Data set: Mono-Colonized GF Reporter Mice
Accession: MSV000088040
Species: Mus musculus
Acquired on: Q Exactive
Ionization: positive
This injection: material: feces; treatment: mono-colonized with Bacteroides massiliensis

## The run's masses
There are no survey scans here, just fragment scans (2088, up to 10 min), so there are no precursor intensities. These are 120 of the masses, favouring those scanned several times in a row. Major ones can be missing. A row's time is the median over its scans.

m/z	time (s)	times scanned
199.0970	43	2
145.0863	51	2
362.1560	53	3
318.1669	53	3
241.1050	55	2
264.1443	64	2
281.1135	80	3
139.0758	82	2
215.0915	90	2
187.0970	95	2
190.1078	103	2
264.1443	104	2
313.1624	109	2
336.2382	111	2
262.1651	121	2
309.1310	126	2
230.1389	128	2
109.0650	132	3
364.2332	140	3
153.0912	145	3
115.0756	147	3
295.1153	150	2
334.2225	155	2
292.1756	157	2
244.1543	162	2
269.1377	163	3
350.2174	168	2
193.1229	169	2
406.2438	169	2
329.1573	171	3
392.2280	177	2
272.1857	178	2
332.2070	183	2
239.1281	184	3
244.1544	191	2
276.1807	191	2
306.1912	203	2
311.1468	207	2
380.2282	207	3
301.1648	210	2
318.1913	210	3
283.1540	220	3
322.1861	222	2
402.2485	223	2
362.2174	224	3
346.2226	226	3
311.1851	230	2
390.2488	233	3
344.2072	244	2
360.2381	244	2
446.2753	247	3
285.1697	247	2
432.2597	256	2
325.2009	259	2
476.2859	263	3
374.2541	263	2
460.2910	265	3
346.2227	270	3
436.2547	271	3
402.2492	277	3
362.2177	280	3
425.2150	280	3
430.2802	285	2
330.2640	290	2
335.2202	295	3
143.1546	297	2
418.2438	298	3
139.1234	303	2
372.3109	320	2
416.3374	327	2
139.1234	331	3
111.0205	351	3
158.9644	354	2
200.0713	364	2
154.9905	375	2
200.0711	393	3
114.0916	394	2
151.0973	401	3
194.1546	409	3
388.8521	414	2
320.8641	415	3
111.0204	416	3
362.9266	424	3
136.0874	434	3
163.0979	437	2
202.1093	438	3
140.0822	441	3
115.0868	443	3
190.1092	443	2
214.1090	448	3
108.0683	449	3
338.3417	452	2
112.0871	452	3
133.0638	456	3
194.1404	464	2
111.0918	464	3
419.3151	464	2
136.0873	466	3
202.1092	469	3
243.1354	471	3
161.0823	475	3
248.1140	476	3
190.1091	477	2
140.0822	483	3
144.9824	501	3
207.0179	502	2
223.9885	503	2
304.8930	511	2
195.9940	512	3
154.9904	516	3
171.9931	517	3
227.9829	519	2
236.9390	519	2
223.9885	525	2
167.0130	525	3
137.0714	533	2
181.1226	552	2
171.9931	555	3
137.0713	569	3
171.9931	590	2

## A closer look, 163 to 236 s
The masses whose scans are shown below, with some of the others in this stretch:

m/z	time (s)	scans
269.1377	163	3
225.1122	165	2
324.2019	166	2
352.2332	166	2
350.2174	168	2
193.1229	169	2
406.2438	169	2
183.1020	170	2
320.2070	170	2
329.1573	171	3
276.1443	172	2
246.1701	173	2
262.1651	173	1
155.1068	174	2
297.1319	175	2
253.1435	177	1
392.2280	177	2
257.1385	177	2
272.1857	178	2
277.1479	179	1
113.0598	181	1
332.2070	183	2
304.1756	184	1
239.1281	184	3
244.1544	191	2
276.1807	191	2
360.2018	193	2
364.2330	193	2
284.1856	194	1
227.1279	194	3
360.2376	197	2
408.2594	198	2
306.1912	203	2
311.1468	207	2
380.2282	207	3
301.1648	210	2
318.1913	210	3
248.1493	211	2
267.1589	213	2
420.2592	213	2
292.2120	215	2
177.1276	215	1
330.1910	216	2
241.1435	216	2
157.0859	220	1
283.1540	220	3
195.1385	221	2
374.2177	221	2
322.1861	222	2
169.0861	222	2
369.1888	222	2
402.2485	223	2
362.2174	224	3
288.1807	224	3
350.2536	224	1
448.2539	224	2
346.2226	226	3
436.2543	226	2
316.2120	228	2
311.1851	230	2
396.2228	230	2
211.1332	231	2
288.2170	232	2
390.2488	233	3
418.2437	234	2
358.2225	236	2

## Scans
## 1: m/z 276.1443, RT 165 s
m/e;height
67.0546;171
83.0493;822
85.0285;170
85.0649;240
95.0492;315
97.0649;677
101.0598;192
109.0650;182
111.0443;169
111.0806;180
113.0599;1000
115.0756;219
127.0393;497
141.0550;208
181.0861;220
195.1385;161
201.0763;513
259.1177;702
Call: C12H22NO6+; most likely C12H18O6 as [M+NH4]+. No structure assigned.
Peaks:
259.1177: C12H19O6+ (NH3 lost)
201.0763: C9H13O5+ (C3H9NO lost)
181.0861: C10H13O3+
141.0550: C7H9O3+ (C5H13NO3 lost)
127.0393: C6H7O3+ (C6H15NO3 lost)
115.0756: C6H11O2+ (C6H11NO4 lost)
113.0599: C6H9O2+ (C6H13NO4 lost)
111.0806: C7H11O+ (C5H11NO5 lost)
111.0443: C6H7O2+ (C6H15NO4 lost)
109.0650: C7H9O+ (C5H13NO5 lost)
101.0598: C5H9O2+ (C7H13NO4 lost)
97.0649: C6H9O+ (C6H13NO5 lost)
95.0492: C6H7O+ (C6H15NO5 lost)
85.0649: C5H9O+ (C7H13NO5 lost)
85.0285: C4H5O2+ (C8H17NO4 lost)
83.0493: C5H7O+ (C7H15NO5 lost)
67.0546: C5H7+

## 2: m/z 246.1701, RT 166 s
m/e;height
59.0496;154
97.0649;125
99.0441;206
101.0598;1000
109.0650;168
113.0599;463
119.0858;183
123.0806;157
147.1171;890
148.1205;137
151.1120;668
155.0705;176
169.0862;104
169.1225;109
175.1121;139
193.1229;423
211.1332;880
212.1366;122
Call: C12H24NO4+; most likely C12H20O4 as [M+NH4]+. No structure assigned.
Peaks:
211.1332: C12H19O3+ (H2O + NH3 lost)
193.1229: C12H17O2+ (2 H2O + NH3 lost)
175.1121: C12H15O+
169.1225: C10H17O2+ (C2H7NO2 lost)
169.0862: C9H13O3+
151.1120: C10H15O+
147.1171: C11H15+
119.0858: C9H11+
113.0599: C6H9O2+ (C6H15NO2 lost)
109.0650: C7H9O+
101.0598: C5H9O2+ (C7H15NO2 lost)
99.0441: C5H7O2+ (C7H17NO2 lost)
97.0649: C6H9O+ (C6H15NO3 lost)
59.0496: C3H7O+ (C9H17NO3 lost)

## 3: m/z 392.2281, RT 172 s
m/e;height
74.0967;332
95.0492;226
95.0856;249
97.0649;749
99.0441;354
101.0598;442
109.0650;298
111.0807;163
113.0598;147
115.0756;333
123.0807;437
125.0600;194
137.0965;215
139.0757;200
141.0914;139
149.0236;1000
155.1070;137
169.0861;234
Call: Composition C18H34NO8+; not identified further.
Peaks:
169.0861: C9H13O3+
155.1070: C9H15O2+
149.0236: C8H5O3+
141.0914: C8H13O2+
139.0757: C8H11O2+
125.0600: C7H9O2+
115.0756: C6H11O2+
113.0598: C6H9O2+
111.0807: C7H11O+
109.0650: C7H9O+
101.0598: C5H9O2+
99.0441: C5H7O2+
97.0649: C6H9O+
95.0856: C7H11+
95.0492: C6H7O+

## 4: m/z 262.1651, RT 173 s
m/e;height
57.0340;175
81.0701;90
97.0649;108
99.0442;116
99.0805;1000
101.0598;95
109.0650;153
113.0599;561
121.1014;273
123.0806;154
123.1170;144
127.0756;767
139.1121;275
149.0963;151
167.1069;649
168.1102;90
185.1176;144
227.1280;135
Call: C12H24NO5+; most likely C12H20O5 as [M+NH4]+. No structure assigned.
Peaks:
227.1280: C12H19O4+ (H2O + NH3 lost)
185.1176: C10H17O3+ (C2H7NO2 lost)
167.1069: C10H15O2+
149.0963: C10H13O+
139.1121: C9H15O+ (C3H9NO4 lost)
127.0756: C7H11O2+ (C5H13NO3 lost)
123.1170: C9H15+ (C3H9NO5 lost)
113.0599: C6H9O2+ (C6H15NO3 lost)
109.0650: C7H9O+
101.0598: C5H9O2+ (C7H15NO3 lost)
99.0805: C6H11O+ (C6H13NO4 lost)
99.0442: C5H7O2+ (C7H17NO3 lost)
97.0649: C6H9O+ (C6H15NO4 lost)
81.0701: C6H9+ (C6H15NO5 lost)
57.0340: C3H5O+

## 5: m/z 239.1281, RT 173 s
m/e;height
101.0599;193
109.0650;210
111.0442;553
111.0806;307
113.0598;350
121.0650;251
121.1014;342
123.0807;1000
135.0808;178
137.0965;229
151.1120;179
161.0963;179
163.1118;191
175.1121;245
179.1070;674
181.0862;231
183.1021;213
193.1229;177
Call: Composition C13H19O4+; not identified further.
Peaks:
193.1229: C12H17O2+ (CH2O2 lost)
183.1021: C10H15O3+ (C3H4O lost)
181.0862: C10H13O3+ (C3H6O lost)
179.1070: C11H15O2+ (C2H4O2 lost)
175.1121: C12H15O+ (CH2O2 + H2O lost)
163.1118: C11H15O+ (C2H4O3 lost)
161.0963: C11H13O+ (C2H6O3 lost)
151.1120: C10H15O+ (C3H4O3 lost)
135.0808: C9H11O+ (C4H8O3 lost)
121.0650: C8H9O+ (C5H10O3 lost)
113.0598: C6H9O2+ (C7H10O2 lost)
111.0806: C7H11O+ (C6H8O3 lost)
111.0442: C6H7O2+ (C7H12O2 lost)
109.0650: C7H9O+ (C6H10O3 lost)
101.0599: C5H9O2+ (C8H10O2 lost)

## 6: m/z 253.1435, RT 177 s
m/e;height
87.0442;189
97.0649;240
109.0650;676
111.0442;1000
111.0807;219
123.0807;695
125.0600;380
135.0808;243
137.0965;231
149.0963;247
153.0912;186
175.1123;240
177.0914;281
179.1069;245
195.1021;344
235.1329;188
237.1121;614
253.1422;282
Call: Composition C14H21O4+; not identified further.
Peaks:
253.1422: C14H21O4+ precursor
237.1121: C13H17O4+ (CH4 lost)
235.1329: C14H19O3+ (H2O lost)
195.1021: C11H15O3+ (C3H6O lost)
179.1069: C11H15O2+ (C3H6O2 lost)
177.0914: C11H13O2+ (C3H8O2 lost)
175.1123: C12H15O+ (C2H6O3 lost)
153.0912: C9H13O2+ (C5H8O2 lost)
149.0963: C10H13O+ (C4H8O3 lost)
135.0808: C9H11O+ (C5H10O3 lost)
125.0600: C7H9O2+ (C7H12O2 lost)
111.0807: C7H11O+ (C7H10O3 lost)
111.0442: C6H7O2+ (C8H14O2 lost)
109.0650: C7H9O+ (C7H12O3 lost)
97.0649: C6H9O+ (C8H12O3 lost)
87.0442: C4H7O2+ (C10H14O2 lost)

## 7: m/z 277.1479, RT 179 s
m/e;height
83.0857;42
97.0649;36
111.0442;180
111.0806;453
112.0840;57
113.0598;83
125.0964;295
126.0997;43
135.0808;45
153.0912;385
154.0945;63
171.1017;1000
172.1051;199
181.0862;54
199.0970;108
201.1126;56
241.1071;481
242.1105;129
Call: C12H22NO6+; most likely C12H18O6 as [M+NH4]+. No structure assigned. What was isolated is the M+1 isotope of that ion.

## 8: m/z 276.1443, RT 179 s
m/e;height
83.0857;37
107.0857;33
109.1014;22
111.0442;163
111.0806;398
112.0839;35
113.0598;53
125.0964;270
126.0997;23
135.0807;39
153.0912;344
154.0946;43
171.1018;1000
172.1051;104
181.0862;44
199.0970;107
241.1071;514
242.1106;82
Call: C12H22NO6+; most likely C12H18O6 as [M+NH4]+. No structure assigned.
Peaks:
241.1071: C12H17O5+ (H2O + NH3 lost)
199.0970: C10H15O4+ (C2H7NO2 lost)
181.0862: C10H13O3+
171.1018: C9H15O3+ (C3H7NO3 lost)
153.0912: C9H13O2+ (C3H9NO4 lost)
125.0964: C8H13O+ (C4H9NO5 lost)
113.0598: C6H9O2+ (C6H13NO4 lost)
111.0806: C7H11O+ (C5H11NO5 lost)
111.0442: C6H7O2+ (C6H15NO4 lost)

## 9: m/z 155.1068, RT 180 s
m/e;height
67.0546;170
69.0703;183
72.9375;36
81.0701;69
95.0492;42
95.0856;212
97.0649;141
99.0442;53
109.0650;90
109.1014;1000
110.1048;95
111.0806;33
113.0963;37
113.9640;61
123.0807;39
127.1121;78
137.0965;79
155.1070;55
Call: Composition C9H15O2+; not identified further.
Peaks:
155.1070: C9H15O2+ precursor
127.1121: C8H15O+ (CO lost)
109.1014: C8H13+ (CH2O2 lost)
109.0650: C7H9O+ (C2H6O lost)
99.0442: C5H7O2+ (C4H8 lost)
97.0649: C6H9O+ (C3H6O lost)
95.0856: C7H11+ (C2H4O2 lost)
95.0492: C6H7O+ (C3H8O lost)
81.0701: C6H9+ (C3H6O2 lost)
69.0703: C5H9+ (C4H6O2 lost)
67.0546: C5H7+ (C4H8O2 lost)

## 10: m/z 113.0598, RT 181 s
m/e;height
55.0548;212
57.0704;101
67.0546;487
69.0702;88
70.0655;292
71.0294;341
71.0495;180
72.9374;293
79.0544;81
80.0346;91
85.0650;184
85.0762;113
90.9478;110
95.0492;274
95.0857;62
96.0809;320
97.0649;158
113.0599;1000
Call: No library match. Formula: undetermined. Precursor loses H2O to 95.0492, CO to 85.0650, C2H2O to 71.0495, CH2O2 to 67.0546. By mass alone: 97.0649 C6H9O+, 95.0492 C6H7O+, 85.0650 C5H9O+, 79.0544 C6H7+, 71.0495 C4H7O+, 69.0702 C5H9+, 67.0546 C5H7+, 57.0704 C4H9+, 55.0548 C4H7+.

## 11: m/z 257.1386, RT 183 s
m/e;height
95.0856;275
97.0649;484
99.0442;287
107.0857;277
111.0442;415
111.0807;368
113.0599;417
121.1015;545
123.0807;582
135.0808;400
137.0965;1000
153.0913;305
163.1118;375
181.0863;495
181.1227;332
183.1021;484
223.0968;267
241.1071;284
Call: Composition C13H21O5+; not identified further.
Peaks:
241.1071: C12H17O5+ (CH4 lost)
223.0968: C12H15O4+
183.1021: C10H15O3+ (C3H6O2 lost)
181.1227: C11H17O2+ (C2H4O3 lost)
181.0863: C10H13O3+ (C3H8O2 lost)
163.1118: C11H15O+ (C2H6O4 lost)
153.0913: C9H13O2+ (C4H8O3 lost)
135.0808: C9H11O+ (C4H10O4 lost)
113.0599: C6H9O2+ (C7H12O3 lost)
111.0807: C7H11O+ (C6H10O4 lost)
111.0442: C6H7O2+ (C7H14O3 lost)
107.0857: C8H11+ (C5H10O5 lost)
99.0442: C5H7O2+ (C8H14O3 lost)
97.0649: C6H9O+ (C7H12O4 lost)
95.0856: C7H11+ (C6H10O5 lost)

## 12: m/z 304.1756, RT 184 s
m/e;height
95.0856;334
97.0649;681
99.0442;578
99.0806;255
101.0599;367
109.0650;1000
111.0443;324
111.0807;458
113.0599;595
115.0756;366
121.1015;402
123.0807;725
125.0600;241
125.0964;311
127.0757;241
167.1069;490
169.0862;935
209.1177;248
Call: C14H26NO6+; most likely C14H22O6 as [M+NH4]+. No structure assigned.
Peaks:
209.1177: C12H17O3+
169.0862: C9H13O3+ (C5H13NO3 lost)
167.1069: C10H15O2+ (C4H11NO4 lost)
127.0757: C7H11O2+ (C7H15NO4 lost)
125.0964: C8H13O+ (C6H13NO5 lost)
125.0600: C7H9O2+ (C7H17NO4 lost)
115.0756: C6H11O2+ (C8H15NO4 lost)
113.0599: C6H9O2+ (C8H17NO4 lost)
111.0807: C7H11O+ (C7H15NO5 lost)
111.0443: C6H7O2+ (C8H19NO4 lost)
109.0650: C7H9O+ (C7H17NO5 lost)
101.0599: C5H9O2+
99.0806: C6H11O+
99.0442: C5H7O2+
97.0649: C6H9O+
95.0856: C7H11+

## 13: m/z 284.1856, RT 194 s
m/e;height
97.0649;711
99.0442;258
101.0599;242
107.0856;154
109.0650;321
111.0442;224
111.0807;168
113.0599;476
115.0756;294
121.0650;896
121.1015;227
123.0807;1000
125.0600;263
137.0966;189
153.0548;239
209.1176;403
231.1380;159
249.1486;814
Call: Composition C15H26NO4+; not identified further.
Peaks:
249.1486: C15H21O3+ (H2O + NH3 lost)
231.1380: C15H19O2+ (2 H2O + NH3 lost)
209.1176: C12H17O3+ (C3H9NO lost)
153.0548: C8H9O3+ (C7H17NO lost)
125.0600: C7H9O2+ (C8H17NO2 lost)
121.0650: C8H9O+ (C7H17NO3 lost)
115.0756: C6H11O2+ (C9H15NO2 lost)
113.0599: C6H9O2+ (C9H17NO2 lost)
111.0807: C7H11O+ (C8H15NO3 lost)
111.0442: C6H7O2+ (C9H19NO2 lost)
109.0650: C7H9O+ (C8H17NO3 lost)
107.0856: C8H11+ (C7H15NO4 lost)
101.0599: C5H9O2+ (C10H17NO2 lost)
99.0442: C5H7O2+ (C10H19NO2 lost)
97.0649: C6H9O+ (C9H17NO3 lost)

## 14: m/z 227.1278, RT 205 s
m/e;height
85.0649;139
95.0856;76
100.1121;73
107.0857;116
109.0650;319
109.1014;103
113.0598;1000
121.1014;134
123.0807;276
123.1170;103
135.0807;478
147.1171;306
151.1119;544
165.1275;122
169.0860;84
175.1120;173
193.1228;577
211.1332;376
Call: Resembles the [M+H]+ spectrum of Methyl jasmonate (CCC=CCC1C(=O)CCC1CC(=O)OC, m/z 225.1485); the precursor differs by +O -CH2. So [M+H]+ of C12H18O4. Treat the relationship as a lead only.
Peaks:
169.0860: C9H13O3+ (C3H6O lost)
165.1275: C11H17O+ (CH2O3 lost)
151.1119: C10H15O+ (C2H4O3 lost)
147.1171: C11H15+ (CH4O4 lost)
135.0807: C9H11O+ (C3H8O3 lost)
123.1170: C9H15+ (C3H4O4 lost)
113.0598: C6H9O2+ (C6H10O2 lost)
109.1014: C8H13+ (C4H6O4 lost)
109.0650: C7H9O+ (C5H10O3 lost)
107.0857: C8H11+ (C4H8O4 lost)
95.0856: C7H11+ (C5H8O4 lost)
85.0649: C5H9O+ (C7H10O3 lost)

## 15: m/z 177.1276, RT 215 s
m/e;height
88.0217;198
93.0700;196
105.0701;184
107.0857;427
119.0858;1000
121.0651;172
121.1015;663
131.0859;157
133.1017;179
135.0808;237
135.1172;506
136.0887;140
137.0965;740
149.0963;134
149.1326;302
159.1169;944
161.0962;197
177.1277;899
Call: Composition C12H17O+; not identified further.
Peaks:
177.1277: C12H17O+ precursor
161.0962: C11H13O+ (CH4 lost)
159.1169: C12H15+ (H2O lost)
149.1326: C11H17+ (CO lost)
149.0963: C10H13O+ (C2H4 lost)
136.0887: C9H12O+•
135.1172: C10H15+ (C2H2O lost)
135.0808: C9H11O+ (C3H6 lost)
133.1017: C10H13+ (C2H4O lost)
131.0859: C10H11+ (C2H6O lost)
121.0651: C8H9O+ (C4H8 lost)
119.0858: C9H11+ (C3H6O lost)
107.0857: C8H11+ (C4H6O lost)
105.0701: C8H9+ (C4H8O lost)
93.0700: C7H9+ (C5H8O lost)

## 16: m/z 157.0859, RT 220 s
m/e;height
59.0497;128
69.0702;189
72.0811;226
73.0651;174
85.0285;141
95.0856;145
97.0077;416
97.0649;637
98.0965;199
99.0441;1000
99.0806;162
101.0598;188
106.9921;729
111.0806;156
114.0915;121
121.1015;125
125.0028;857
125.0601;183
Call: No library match. Formula: undetermined. Precursor loses CH4O to 125.0601, CH2O2 to 111.0806, C2H4O2 to 97.0649. By mass alone: 125.0601 C7H9O2+, 111.0806 C7H11O+, 101.0598 C5H9O2+, 99.0806 C6H11O+, 99.0441 C5H7O2+, 97.0649 C6H9O+, 95.0856 C7H11+, 85.0285 C4H5O2+, 73.0651 C4H9O+, 69.0702 C5H9+, 59.0497 C3H7O+.

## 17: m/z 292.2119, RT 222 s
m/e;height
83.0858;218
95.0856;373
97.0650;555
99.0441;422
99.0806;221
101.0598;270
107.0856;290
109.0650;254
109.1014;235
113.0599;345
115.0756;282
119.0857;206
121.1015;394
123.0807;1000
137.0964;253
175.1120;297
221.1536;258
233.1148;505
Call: C14H30NO5+; most likely C14H26O5 as [M+NH4]+. No structure assigned.
Peaks:
221.1536: C14H21O2+
175.1120: C12H15O+
119.0857: C9H11+
115.0756: C6H11O2+ (C8H19NO3 lost)
113.0599: C6H9O2+
109.1014: C8H13+
109.0650: C7H9O+
107.0856: C8H11+
101.0598: C5H9O2+ (C9H21NO3 lost)
99.0806: C6H11O+ (C8H19NO4 lost)
99.0441: C5H7O2+
97.0650: C6H9O+
95.0856: C7H11+
83.0858: C6H11+

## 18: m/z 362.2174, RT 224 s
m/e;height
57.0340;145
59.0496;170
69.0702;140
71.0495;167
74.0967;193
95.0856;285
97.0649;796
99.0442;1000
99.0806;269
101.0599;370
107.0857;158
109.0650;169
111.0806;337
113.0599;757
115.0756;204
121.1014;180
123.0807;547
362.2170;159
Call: C17H32NO7+; most likely C17H28O7 as [M+NH4]+. No structure assigned.
Peaks:
362.2170: C17H32NO7+ precursor
115.0756: C6H11O2+
113.0599: C6H9O2+
111.0806: C7H11O+
109.0650: C7H9O+
107.0857: C8H11+
101.0599: C5H9O2+
99.0806: C6H11O+
99.0442: C5H7O2+
97.0649: C6H9O+
95.0856: C7H11+
71.0495: C4H7O+
69.0702: C5H9+
59.0496: C3H7O+
57.0340: C3H5O+

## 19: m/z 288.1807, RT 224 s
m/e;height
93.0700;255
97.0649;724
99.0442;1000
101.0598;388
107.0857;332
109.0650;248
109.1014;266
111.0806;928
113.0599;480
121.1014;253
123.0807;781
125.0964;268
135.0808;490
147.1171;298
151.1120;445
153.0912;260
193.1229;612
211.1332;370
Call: C14H26NO5+; most likely C14H22O5 as [M+NH4]+. No structure assigned.
Peaks:
211.1332: C12H19O3+ (C2H7NO2 lost)
193.1229: C12H17O2+
153.0912: C9H13O2+ (C5H13NO3 lost)
151.1120: C10H15O+ (C4H11NO4 lost)
147.1171: C11H15+
135.0808: C9H11O+
125.0964: C8H13O+ (C6H13NO4 lost)
113.0599: C6H9O2+ (C8H17NO3 lost)
111.0806: C7H11O+ (C7H15NO4 lost)
109.1014: C8H13+ (C6H13NO5 lost)
109.0650: C7H9O+ (C7H17NO4 lost)
107.0857: C8H11+ (C6H15NO5 lost)
101.0598: C5H9O2+ (C9H17NO3 lost)
99.0442: C5H7O2+ (C9H19NO3 lost)
97.0649: C6H9O+ (C8H17NO4 lost)
93.0700: C7H9+ (C7H17NO5 lost)

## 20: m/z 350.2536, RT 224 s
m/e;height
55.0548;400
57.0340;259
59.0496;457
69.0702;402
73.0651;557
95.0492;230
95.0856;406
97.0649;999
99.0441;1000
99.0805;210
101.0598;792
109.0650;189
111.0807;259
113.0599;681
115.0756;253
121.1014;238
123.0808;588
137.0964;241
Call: C17H36NO6+; most likely C17H32O6 as [M+NH4]+. No structure assigned.
Peaks:
115.0756: C6H11O2+
113.0599: C6H9O2+
111.0807: C7H11O+
109.0650: C7H9O+
101.0598: C5H9O2+
99.0805: C6H11O+
99.0441: C5H7O2+
97.0649: C6H9O+
95.0856: C7H11+
95.0492: C6H7O+
73.0651: C4H9O+
69.0702: C5H9+
59.0496: C3H7O+
57.0340: C3H5O+
55.0548: C4H7+

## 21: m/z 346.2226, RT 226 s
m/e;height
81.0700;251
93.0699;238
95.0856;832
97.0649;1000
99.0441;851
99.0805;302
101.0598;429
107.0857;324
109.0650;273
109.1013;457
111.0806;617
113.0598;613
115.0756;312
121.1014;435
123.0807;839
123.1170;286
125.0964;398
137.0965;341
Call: C17H32NO6+; most likely C17H28O6 as [M+NH4]+. No structure assigned.
Peaks:
125.0964: C8H13O+
123.1170: C9H15+
115.0756: C6H11O2+
113.0598: C6H9O2+
111.0806: C7H11O+
109.1013: C8H13+
109.0650: C7H9O+
107.0857: C8H11+
101.0598: C5H9O2+
99.0805: C6H11O+
99.0441: C5H7O2+
97.0649: C6H9O+
95.0856: C7H11+
93.0699: C7H9+
81.0700: C6H9+

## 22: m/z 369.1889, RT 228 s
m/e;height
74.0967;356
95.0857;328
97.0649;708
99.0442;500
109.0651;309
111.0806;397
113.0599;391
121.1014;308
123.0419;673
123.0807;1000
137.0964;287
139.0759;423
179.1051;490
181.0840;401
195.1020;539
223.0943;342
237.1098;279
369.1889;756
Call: C17H30NaO7+; most likely C17H30O7 as [M+Na]+. No structure assigned. A better scan would help confirm this.
Peaks:
369.1889: C17H30NaO7+ precursor
237.1098: C11H18NaO4+ (C6H12O3 lost)
223.0943: C10H16NaO4+ (C7H14O3 lost)
195.1020: C11H15O3+
181.0840: C8H14NaO3+ (C9H16O4 lost)
179.1051: C9H16NaO2+ (C8H14O5 lost)
139.0759: C8H11O2+
123.0419: C5H8NaO2+
113.0599: C6H9O2+
111.0806: C7H11O+
109.0651: C7H9O+
99.0442: C5H7O2+
97.0649: C6H9O+
95.0857: C7H11+

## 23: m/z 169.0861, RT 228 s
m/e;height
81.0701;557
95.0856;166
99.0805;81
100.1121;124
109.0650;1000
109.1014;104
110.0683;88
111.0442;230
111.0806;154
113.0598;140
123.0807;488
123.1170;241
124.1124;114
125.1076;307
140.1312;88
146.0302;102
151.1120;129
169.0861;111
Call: C9H13O3+; most likely C9H12O3 as [M+H]+. No structure assigned.
Peaks:
169.0861: C9H13O3+ precursor
113.0598: C6H9O2+ (C3H4O lost)
111.0806: C7H11O+ (C2H2O2 lost)
111.0442: C6H7O2+ (C3H6O lost)
109.0650: C7H9O+ (C2H4O2 lost)
99.0805: C6H11O+ (C3H2O2 lost)
95.0856: C7H11+ (C2H2O3 lost)
81.0701: C6H9+ (C3H4O3 lost)
Ranked candidates for C9H12O3 [M+H]+:
3-methyl-2-(3-oxobutyl)-2H-furan-5-one, CC(=O)CCC1OC(=O)C=C1C, p=0.08
3,5-dimethyl-5-(2-oxopropyl)furan-2-one, CC(=O)CC1(C)C=C(C)C(=O)O1, p=0.05
CC(=O)CCC1=C(C)COC1=O (in silico), p=0.04
none of these, p=0.83

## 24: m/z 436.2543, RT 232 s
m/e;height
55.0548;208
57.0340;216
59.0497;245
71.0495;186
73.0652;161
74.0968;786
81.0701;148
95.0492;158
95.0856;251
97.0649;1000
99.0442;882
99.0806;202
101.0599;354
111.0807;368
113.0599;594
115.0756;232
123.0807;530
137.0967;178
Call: Best ion formula, uncertain: C20H38NO9+.
Peaks:
115.0756: C6H11O2+
113.0599: C6H9O2+
111.0807: C7H11O+
101.0599: C5H9O2+
99.0806: C6H11O+
99.0442: C5H7O2+
97.0649: C6H9O+
95.0856: C7H11+
95.0492: C6H7O+
81.0701: C6H9+
73.0652: C4H9O+
71.0495: C4H7O+
59.0497: C3H7O+
57.0340: C3H5O+
55.0548: C4H7+

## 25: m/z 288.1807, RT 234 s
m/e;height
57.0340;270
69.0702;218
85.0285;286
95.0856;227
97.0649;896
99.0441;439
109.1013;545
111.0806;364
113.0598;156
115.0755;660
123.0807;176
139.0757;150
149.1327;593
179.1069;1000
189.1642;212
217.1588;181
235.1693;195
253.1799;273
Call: Best ion formula, uncertain: C14H26NO5+.
Peaks:
179.1069: C11H15O2+
149.1327: C11H17+ (C3H9NO5 lost)
139.0757: C8H11O2+ (C6H15NO3 lost)
115.0755: C6H11O2+ (C8H15NO3 lost)
113.0598: C6H9O2+ (C8H17NO3 lost)
111.0806: C7H11O+ (C7H15NO4 lost)
109.1013: C8H13+ (C6H13NO5 lost)
99.0441: C5H7O2+ (C9H19NO3 lost)
97.0649: C6H9O+ (C8H17NO4 lost)
95.0856: C7H11+ (C7H15NO5 lost)
85.0285: C4H5O2+
69.0702: C5H9+
57.0340: C3H5O+

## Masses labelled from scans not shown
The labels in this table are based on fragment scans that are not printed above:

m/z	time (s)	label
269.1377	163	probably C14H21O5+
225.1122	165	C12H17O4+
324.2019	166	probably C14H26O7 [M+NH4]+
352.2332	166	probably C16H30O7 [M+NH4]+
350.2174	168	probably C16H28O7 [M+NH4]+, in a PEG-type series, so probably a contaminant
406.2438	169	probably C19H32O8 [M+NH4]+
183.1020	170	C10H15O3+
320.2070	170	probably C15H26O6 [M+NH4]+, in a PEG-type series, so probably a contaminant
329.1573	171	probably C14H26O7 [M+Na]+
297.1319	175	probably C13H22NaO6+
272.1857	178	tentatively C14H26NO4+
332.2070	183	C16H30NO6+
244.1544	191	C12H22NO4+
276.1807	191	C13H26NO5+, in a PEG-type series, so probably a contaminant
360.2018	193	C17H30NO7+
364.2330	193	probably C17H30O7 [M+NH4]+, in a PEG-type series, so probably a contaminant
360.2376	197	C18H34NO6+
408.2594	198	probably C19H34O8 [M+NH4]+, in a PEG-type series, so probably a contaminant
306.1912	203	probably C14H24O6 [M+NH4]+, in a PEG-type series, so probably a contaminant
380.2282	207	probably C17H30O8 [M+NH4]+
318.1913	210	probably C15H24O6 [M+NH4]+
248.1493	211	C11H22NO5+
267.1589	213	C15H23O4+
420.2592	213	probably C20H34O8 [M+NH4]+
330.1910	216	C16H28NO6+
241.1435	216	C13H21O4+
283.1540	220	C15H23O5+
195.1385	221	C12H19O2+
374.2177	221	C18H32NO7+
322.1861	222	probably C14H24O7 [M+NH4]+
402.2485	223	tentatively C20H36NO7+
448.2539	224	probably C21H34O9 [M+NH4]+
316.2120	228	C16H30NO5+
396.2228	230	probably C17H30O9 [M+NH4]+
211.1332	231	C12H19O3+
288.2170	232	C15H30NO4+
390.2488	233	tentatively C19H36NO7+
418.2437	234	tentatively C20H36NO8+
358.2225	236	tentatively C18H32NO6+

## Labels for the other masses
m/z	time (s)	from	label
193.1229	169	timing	probably [M+H-2H2O]+ of the molecule that gives 246.1701 (C12H20O4)
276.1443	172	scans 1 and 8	probably C12H18O6 [M+NH4]+
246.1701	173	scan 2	probably C12H20O4 [M+NH4]+
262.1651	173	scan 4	probably C12H20O5 [M+NH4]+, in a PEG-type series, so probably a contaminant
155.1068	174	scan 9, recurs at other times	C9H15O2+ (perhaps background, or a peak's tail)
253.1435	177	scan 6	C14H21O4+
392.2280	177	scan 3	C18H34NO8+
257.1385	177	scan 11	C13H21O5+
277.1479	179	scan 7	perhaps an isotope peak of C12H22NO6+
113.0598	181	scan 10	unassigned
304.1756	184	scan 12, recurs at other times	probably C14H22O6 [M+NH4]+ (perhaps background, or a peak's tail)
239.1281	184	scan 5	C13H19O4+
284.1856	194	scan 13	C15H26NO4+
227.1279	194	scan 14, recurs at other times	probably C12H18O4 [M+H]+ (perhaps background, or a peak's tail)
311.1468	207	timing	probably [M+Na]+ of the molecule that gives 306.1912 (C14H24O6), in a PEG-type series, so probably a contaminant
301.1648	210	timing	probably [M+H]+ of the molecule that gives 318.1913 (C15H24O6)
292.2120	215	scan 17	probably C14H26O5 [M+NH4]+
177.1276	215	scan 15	C12H17O+
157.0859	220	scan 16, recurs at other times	unassigned (perhaps background, or a peak's tail)
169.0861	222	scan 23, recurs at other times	probably C9H12O3 [M+H]+ (perhaps background, or a peak's tail)
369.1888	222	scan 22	probably C17H30O7 [M+Na]+
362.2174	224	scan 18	probably C17H28O7 [M+NH4]+
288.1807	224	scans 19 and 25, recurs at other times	probably C14H22O5 [M+NH4]+ (perhaps background, or a peak's tail)
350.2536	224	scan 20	probably C17H32O6 [M+NH4]+
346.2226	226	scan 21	probably C17H28O6 [M+NH4]+
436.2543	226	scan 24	tentatively C20H38NO9+
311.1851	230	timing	probably [M+H-H2O]+ of the molecule that gives 346.2226 (C17H28O6)

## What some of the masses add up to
- At 173 s, 2 masses probably come from one molecule, C12H20O4: 246.1701 [M+NH4]+ and 193.1229 [M+H-2H2O]+.
- At 203 s, 2 masses probably come from one molecule, C14H24O6, in a PEG-type series, so probably a contaminant: 306.1912 [M+NH4]+ and 311.1468 [M+Na]+.
- At 210 s, 2 masses probably come from one molecule, C15H24O6: 318.1913 [M+NH4]+ and 301.1648 [M+H]+.
- At 226 s, 2 masses probably come from one molecule, C17H28O6: 346.2226 [M+NH4]+ and 311.1851 [M+H-H2O]+.